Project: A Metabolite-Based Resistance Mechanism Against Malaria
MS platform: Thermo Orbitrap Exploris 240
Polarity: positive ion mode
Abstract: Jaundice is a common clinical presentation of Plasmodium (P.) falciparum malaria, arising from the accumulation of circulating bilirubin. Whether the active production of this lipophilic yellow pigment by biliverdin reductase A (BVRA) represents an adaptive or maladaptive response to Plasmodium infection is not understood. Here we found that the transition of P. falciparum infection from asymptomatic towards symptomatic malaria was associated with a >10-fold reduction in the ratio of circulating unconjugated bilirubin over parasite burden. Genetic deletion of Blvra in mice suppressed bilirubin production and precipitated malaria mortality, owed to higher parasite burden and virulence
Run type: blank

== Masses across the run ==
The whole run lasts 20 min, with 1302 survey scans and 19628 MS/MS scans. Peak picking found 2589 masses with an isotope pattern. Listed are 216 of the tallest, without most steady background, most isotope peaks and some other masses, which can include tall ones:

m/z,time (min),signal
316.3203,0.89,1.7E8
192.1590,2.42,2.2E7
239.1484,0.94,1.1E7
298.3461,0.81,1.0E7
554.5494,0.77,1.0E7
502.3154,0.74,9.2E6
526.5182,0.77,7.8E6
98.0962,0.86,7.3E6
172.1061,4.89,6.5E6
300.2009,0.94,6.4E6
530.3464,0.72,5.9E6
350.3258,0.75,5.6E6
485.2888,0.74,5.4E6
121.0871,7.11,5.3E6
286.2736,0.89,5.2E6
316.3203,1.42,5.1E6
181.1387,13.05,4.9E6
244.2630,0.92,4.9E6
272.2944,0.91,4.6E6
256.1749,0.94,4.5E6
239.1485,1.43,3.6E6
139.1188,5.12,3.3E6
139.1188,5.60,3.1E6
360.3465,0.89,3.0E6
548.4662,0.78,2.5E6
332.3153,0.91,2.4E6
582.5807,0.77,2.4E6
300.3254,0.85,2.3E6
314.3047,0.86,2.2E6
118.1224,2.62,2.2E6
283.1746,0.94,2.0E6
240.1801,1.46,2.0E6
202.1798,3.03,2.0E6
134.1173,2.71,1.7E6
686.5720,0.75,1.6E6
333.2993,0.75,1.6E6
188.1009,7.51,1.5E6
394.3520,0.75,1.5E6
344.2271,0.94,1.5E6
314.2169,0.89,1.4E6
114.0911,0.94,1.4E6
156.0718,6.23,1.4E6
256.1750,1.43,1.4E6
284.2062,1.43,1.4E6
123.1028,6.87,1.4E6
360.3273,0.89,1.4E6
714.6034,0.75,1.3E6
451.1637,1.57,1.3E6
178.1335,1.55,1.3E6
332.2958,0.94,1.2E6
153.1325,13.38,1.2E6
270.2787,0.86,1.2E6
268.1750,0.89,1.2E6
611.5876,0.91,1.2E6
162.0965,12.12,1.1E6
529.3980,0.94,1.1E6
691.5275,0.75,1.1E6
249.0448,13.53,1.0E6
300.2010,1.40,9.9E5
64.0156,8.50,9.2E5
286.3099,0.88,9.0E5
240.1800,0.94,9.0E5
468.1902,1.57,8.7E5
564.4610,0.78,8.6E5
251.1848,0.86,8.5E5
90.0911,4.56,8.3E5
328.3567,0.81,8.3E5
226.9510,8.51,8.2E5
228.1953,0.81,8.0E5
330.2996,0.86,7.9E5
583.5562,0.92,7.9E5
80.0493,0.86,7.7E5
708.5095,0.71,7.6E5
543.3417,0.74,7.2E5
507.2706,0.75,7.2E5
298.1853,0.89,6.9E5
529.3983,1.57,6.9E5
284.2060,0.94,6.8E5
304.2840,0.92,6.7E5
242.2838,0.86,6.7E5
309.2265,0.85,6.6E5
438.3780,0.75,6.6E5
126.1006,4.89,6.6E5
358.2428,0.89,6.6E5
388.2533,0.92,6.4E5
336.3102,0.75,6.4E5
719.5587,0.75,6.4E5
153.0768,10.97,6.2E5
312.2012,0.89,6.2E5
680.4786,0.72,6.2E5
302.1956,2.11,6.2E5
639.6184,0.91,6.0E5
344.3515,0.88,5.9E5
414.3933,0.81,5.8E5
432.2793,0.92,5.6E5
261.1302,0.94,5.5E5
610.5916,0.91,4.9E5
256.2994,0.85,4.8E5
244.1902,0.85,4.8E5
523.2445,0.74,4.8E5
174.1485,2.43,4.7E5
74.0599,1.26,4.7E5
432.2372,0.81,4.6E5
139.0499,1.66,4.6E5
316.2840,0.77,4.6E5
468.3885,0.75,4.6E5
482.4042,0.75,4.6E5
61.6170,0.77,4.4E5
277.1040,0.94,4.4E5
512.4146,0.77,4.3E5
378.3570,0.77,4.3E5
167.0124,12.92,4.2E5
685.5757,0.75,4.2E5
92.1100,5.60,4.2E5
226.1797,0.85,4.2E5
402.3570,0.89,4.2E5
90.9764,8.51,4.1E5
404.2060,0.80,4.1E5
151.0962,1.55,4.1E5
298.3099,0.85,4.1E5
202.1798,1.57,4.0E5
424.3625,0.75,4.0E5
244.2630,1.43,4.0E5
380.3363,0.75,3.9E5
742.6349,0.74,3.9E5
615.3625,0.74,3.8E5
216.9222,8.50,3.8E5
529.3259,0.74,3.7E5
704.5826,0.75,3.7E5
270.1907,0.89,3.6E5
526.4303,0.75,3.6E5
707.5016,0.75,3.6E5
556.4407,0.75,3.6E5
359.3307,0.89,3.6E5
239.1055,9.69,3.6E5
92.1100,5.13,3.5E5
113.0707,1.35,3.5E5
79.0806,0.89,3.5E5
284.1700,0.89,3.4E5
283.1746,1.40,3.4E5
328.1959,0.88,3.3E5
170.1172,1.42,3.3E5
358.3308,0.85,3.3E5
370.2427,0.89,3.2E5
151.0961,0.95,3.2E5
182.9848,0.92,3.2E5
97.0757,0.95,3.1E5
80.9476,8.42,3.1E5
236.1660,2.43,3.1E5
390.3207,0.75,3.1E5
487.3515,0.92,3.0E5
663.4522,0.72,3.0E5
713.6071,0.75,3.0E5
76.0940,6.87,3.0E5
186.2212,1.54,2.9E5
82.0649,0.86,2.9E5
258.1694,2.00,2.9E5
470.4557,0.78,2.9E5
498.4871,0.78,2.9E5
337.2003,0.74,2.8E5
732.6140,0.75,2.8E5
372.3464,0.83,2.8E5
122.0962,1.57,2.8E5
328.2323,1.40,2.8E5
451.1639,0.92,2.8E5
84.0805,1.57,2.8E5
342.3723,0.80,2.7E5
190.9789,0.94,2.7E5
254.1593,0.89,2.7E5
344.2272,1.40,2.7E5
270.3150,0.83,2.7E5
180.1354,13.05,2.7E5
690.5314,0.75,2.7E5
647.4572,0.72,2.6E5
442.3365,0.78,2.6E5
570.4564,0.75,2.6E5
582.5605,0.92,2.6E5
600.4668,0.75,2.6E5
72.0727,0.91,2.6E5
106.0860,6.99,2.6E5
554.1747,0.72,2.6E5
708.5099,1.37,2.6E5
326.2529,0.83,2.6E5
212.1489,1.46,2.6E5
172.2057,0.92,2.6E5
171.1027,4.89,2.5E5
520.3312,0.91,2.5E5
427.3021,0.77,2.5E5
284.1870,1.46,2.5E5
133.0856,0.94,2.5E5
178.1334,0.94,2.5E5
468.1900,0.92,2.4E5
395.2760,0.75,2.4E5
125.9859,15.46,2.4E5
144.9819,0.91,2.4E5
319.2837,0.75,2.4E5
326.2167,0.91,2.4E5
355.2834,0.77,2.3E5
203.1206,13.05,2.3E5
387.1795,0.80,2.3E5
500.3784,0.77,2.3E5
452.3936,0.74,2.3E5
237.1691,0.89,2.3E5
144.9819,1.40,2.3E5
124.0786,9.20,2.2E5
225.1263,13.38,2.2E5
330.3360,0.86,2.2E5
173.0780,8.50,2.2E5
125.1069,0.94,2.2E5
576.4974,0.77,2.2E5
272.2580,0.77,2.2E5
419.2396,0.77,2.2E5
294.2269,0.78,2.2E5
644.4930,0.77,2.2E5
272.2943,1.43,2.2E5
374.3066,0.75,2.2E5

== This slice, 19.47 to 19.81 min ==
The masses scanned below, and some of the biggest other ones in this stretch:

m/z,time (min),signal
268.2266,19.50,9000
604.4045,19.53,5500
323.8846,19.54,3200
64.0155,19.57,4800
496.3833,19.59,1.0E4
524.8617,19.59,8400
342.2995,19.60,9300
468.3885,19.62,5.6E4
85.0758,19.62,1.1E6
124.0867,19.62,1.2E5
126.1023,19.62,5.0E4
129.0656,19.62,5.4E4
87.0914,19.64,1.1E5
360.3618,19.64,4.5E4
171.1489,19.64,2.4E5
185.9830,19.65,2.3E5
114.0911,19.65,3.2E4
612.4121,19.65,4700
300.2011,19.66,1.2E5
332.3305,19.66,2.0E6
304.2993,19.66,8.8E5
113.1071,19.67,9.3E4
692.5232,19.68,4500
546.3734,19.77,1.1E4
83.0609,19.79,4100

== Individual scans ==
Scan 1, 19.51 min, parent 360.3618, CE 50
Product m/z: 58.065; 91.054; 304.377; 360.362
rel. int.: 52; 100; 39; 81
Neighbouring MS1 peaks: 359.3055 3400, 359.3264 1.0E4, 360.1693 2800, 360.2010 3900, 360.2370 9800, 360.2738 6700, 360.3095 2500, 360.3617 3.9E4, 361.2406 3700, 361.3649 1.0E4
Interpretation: Tentatively Cetalkonium, CCCCCCCCCCCCCCCC[N+](C)(C)Cc1ccccc1 or a related isomer (C25H46N, [M]+). Confidence 0.67. Likely class: Benzene and substituted derivatives.
Peaks:
- 360.362 C25H46N+ precursor
- 91.054 C7H7+
- 58.065 C3H8N+
Candidates for C25H46N [M]+, with the chance of each:
- Cetalkonium, CCCCCCCCCCCCCCCC[N+](C)(C)Cc1ccccc1: 32%
- not listed: 68%

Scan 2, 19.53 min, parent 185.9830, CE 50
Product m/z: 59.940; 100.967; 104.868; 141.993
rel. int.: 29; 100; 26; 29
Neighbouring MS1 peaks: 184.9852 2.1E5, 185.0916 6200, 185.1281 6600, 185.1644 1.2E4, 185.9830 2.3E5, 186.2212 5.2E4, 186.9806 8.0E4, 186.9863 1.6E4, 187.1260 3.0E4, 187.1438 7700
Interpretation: Reads as inorganic or metal-containing ion. Confidence 0.65.

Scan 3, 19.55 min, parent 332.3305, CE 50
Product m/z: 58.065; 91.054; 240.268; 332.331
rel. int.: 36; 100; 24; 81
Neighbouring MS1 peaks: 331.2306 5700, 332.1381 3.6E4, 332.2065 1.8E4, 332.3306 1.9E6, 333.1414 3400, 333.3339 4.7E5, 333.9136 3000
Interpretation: [M]+ of C23H42N: Benzyl-dimethyl-tetradecylammonium, CCCCCCCCCCCCCC[N+](C)(C)Cc1ccccc1, or an isomer much like it. Confidence 0.97. Likely class: Benzene and substituted derivatives.
Peaks:
- 332.331 C23H42N+ precursor
- 240.268 C16H34N+
- 91.054 C7H7+
- 58.065 C3H8N+

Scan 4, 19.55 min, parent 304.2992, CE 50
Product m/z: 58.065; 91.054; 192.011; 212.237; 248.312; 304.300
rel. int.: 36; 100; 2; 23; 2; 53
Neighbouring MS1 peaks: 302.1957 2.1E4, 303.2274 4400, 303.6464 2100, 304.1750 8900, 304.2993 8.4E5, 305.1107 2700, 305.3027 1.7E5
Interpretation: Ion formula C21H38N+; adduct and structure open. Confidence 1.00. Likely class: Benzene and substituted derivatives.
Peaks:
- 304.300 C21H38N+ precursor
- 212.237 C14H30N+
- 91.054 C7H7+
- 58.065 C3H8N+

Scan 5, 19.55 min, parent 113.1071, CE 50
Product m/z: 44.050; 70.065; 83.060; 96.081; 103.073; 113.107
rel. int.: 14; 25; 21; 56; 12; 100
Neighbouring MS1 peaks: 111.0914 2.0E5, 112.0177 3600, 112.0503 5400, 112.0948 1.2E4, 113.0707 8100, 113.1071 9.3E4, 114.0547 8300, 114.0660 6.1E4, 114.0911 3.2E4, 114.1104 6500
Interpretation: C6H13N2+; most likely C6H12N2 as [M+H]+. No structure assigned. Confidence 0.79.
Peaks:
- 113.107 C6H13N2+ precursor
- 96.081 C6H10N+
- 83.060 C4H7N2+
- 70.065 C4H8N+
- 44.050 C2H6N+

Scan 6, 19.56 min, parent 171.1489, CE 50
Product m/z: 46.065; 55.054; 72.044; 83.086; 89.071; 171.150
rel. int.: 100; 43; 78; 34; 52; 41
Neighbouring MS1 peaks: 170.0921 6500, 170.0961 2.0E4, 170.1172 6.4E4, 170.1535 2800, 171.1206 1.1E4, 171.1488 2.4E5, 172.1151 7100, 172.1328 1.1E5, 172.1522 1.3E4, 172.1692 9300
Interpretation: Best structure, with high confidence: 3-Cyclohexyl-1,1-dimethylurea, CN(C)C(=O)NC1CCCCC1 (C9H18N2O, [M+H]+). Confidence 0.92.
Peaks:
- 171.150 C9H19N2O+ precursor
- 89.071 C3H9N2O+
- 83.086 C6H11+ (*C1CCCCC1)
- 72.044 C3H6NO+
- 55.054 C4H7+
- 46.065 C2H8N+
Candidates for C9H18N2O [M+H]+, with the chance of each:
- 3-Cyclohexyl-1,1-dimethylurea, CN(C)C(=O)NC1CCCCC1: 92%
- not listed: 8%

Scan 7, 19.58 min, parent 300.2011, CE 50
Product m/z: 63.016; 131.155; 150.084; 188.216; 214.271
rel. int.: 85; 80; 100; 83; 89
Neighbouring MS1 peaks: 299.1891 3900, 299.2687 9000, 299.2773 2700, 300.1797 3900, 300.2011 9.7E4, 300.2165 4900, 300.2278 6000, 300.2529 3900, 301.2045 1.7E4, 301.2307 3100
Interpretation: Ion formula C12H30NO7+; adduct and structure open. This scan alone may not settle the call. Much of the strong signal is not assigned to this ion.

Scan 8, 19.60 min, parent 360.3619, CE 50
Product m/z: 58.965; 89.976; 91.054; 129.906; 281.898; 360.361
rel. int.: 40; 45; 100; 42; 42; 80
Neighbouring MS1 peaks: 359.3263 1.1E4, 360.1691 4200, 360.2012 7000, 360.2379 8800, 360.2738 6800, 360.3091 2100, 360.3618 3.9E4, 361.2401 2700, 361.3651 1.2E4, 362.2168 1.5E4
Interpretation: Ion formula C25H46N+; adduct and structure open. This scan alone may not settle the call.

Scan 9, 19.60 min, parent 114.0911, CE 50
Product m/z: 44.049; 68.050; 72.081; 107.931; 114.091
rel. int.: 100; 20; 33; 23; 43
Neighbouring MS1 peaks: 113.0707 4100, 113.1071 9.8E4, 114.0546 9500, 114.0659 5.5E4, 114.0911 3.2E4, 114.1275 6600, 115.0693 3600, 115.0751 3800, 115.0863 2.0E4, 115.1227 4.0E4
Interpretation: C6H12NO+; most likely C6H11NO as [M+H]+. No structure assigned. Confidence 0.84. The spectrum may be mixed.
Peaks:
- 114.091 C6H12NO+ precursor
- 72.081 C4H10N+
- 68.050 C4H6N+
- 44.049 C2H6N+
Candidates, with the chance of each:
- 1-(2,3-dimethylaziridin-1-yl)ethanone, CC(=O)N1C(C)C1C as [M+H]+: 9%
- 1-(2,2-dimethylaziridin-1-yl)ethanone, CC(=O)N1CC1(C)C as [M+H]+: 7%
- Norleucine, CCCCC(N)C(=O)O as [M+H-H2O]+: 4%
- not listed: 80%

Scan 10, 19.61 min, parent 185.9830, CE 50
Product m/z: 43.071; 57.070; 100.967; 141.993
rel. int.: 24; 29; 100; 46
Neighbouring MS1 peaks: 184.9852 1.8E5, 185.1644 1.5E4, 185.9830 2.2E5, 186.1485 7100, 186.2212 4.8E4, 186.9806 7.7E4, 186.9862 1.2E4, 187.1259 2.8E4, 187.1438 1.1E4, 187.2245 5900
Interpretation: Reads as inorganic or metal-containing ion. This scan alone may not settle the call. Confidence 0.78.

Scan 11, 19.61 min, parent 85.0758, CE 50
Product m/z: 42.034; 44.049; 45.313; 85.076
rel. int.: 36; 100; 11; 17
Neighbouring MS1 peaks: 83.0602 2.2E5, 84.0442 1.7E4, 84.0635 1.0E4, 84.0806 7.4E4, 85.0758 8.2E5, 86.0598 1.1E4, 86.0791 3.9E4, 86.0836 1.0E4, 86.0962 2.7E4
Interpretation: Ion formula C4H9N2+; adduct and structure open. Confidence 0.98.
Peaks:
- 85.076 C4H9N2+ precursor
- 44.049 C2H6N+
- 42.034 C2H4N+

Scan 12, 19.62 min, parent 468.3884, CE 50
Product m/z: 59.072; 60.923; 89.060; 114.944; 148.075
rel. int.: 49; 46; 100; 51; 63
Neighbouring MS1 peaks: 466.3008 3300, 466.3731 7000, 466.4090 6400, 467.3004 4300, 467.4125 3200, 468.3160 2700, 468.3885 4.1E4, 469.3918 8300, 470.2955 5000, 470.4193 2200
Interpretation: Ion formula probably C24H54NO7+. This scan alone may not settle the call. Confidence 0.69.

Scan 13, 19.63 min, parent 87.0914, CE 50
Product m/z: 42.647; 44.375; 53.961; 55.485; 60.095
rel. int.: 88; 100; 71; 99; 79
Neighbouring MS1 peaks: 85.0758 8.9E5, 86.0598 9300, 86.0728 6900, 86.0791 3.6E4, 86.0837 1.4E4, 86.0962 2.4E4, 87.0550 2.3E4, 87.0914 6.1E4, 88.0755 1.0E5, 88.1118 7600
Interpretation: Ion formula C4H11N2+; adduct and structure open. This scan alone may not settle the call. Much of the strong signal is not assigned to this ion.

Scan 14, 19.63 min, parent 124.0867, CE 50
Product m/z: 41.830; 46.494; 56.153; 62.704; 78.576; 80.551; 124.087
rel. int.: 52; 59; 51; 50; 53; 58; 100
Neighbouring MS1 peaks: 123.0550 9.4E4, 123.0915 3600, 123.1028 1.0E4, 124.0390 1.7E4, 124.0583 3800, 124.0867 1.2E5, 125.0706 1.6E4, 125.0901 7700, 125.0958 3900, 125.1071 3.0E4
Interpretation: Ion formula C6H10N3+; adduct and structure open. This scan alone may not settle the call. Much of the strong signal is not assigned to this ion.

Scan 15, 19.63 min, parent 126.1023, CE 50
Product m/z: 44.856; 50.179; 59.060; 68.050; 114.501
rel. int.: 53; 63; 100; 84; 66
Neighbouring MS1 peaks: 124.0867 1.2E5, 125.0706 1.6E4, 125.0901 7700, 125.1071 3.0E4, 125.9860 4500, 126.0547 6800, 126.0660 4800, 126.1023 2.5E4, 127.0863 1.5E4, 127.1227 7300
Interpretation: C6H12N3+; most likely C6H11N3 as [M+H]+. No structure assigned. Confidence 0.93.
Peaks:
- 68.050 C4H6N+
- 59.060 C2H7N2+
Candidates for C6H11N3 [M+H]+, with the chance of each:
- 1-Methylhistamine, Cn1cnc(CCN)c1: 11%
- not listed: 89%

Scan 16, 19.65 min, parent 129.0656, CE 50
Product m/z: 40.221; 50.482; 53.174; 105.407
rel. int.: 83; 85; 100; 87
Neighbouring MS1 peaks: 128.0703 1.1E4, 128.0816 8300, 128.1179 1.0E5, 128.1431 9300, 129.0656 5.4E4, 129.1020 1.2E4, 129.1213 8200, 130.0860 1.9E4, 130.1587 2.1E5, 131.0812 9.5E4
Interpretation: Ion formula C5H9N2O2+; adduct and structure open. This scan alone may not settle the call. Much of the strong signal is not assigned to this ion.

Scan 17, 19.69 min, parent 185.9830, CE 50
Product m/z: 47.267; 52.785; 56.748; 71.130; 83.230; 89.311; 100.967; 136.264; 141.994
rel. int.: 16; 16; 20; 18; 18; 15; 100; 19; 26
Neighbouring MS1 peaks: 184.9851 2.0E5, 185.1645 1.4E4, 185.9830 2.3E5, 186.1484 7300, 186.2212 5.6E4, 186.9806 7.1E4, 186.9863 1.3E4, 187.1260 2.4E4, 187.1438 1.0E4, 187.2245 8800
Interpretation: Reads as inorganic or metal-containing ion. This scan alone may not settle the call. Confidence 0.78.

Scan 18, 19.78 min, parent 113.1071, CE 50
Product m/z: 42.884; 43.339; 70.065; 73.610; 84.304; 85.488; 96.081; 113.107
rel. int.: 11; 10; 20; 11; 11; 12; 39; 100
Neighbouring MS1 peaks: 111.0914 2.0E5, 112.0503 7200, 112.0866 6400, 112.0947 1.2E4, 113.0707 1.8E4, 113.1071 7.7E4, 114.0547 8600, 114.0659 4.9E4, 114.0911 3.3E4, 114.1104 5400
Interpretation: Ion formula C6H13N2+; adduct and structure open. Confidence 1.00.
Peaks:
- 113.107 C6H13N2+ precursor
- 96.081 C6H10N+
- 70.065 C4H8N+
Candidates for C6H12N2 [M+H]+, with the chance of each:
- 2,4,5-trimethyl-2,3-dihydro-1H-imidazole, CC1=C(C)NC(C)N1: 6%
- 5,6-dimethyl-1,2,3,6-tetrahydropyrazine, CC1=NCCNC1C: 6%
- 1,2,3,6,7,8-hexahydro-1,4-diazocine, C1=NCCNCCC1: 6%
- 1-[(2R)-pyrrolidin-2-yl]ethanimine, CC(=N)C1CCCN1: 3%
- not listed: 79%

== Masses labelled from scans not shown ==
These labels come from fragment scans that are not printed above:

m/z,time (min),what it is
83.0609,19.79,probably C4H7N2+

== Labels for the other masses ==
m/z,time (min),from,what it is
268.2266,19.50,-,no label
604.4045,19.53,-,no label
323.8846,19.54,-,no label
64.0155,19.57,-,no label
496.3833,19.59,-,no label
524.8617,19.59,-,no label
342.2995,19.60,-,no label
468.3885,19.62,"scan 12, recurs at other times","tentatively C24H54NO7+ (perhaps background, or a peak's tail)"
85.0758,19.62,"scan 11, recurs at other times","C4H9N2+ (perhaps background, or a peak's tail)"
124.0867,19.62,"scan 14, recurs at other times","probably C6H10N3+ (the spectrum may be mixed) (perhaps background, or a peak's tail)"
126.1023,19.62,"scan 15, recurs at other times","probably C6H11N3 [M+H]+ (perhaps background, or a peak's tail)"
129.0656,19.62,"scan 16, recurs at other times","probably C5H9N2O2+ (the spectrum may be mixed) (perhaps background, or a peak's tail)"
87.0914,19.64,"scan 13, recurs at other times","probably C4H11N2+ (the spectrum may be mixed) (perhaps background, or a peak's tail)"
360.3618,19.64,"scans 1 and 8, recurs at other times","tentatively Cetalkonium or an isomer, C25H46N [M]+, usually a lab contaminant (perhaps background, or a peak's tail)"
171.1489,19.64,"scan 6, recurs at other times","3-Cyclohexyl-1,1-dimethylurea, C9H18N2O [M+H]+ (perhaps background, or a peak's tail)"
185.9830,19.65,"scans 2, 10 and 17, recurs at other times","probably an inorganic or metal-containing ion (perhaps background, or a peak's tail)"
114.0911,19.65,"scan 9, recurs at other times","probably C6H11NO [M+H]+ (the spectrum may be mixed) (perhaps background, or a peak's tail)"
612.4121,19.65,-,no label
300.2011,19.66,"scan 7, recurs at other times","probably C12H30NO7+ (the spectrum may be mixed) (perhaps background, or a peak's tail)"
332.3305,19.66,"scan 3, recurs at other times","Benzyl-dimethyl-tetradecylammonium or an isomer, C23H42N [M]+, usually a lab contaminant (perhaps background, or a peak's tail)"
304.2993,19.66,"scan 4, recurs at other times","C21H38N+ (perhaps background, or a peak's tail)"
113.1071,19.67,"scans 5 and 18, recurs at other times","probably C6H12N2 [M+H]+ (perhaps background, or a peak's tail)"
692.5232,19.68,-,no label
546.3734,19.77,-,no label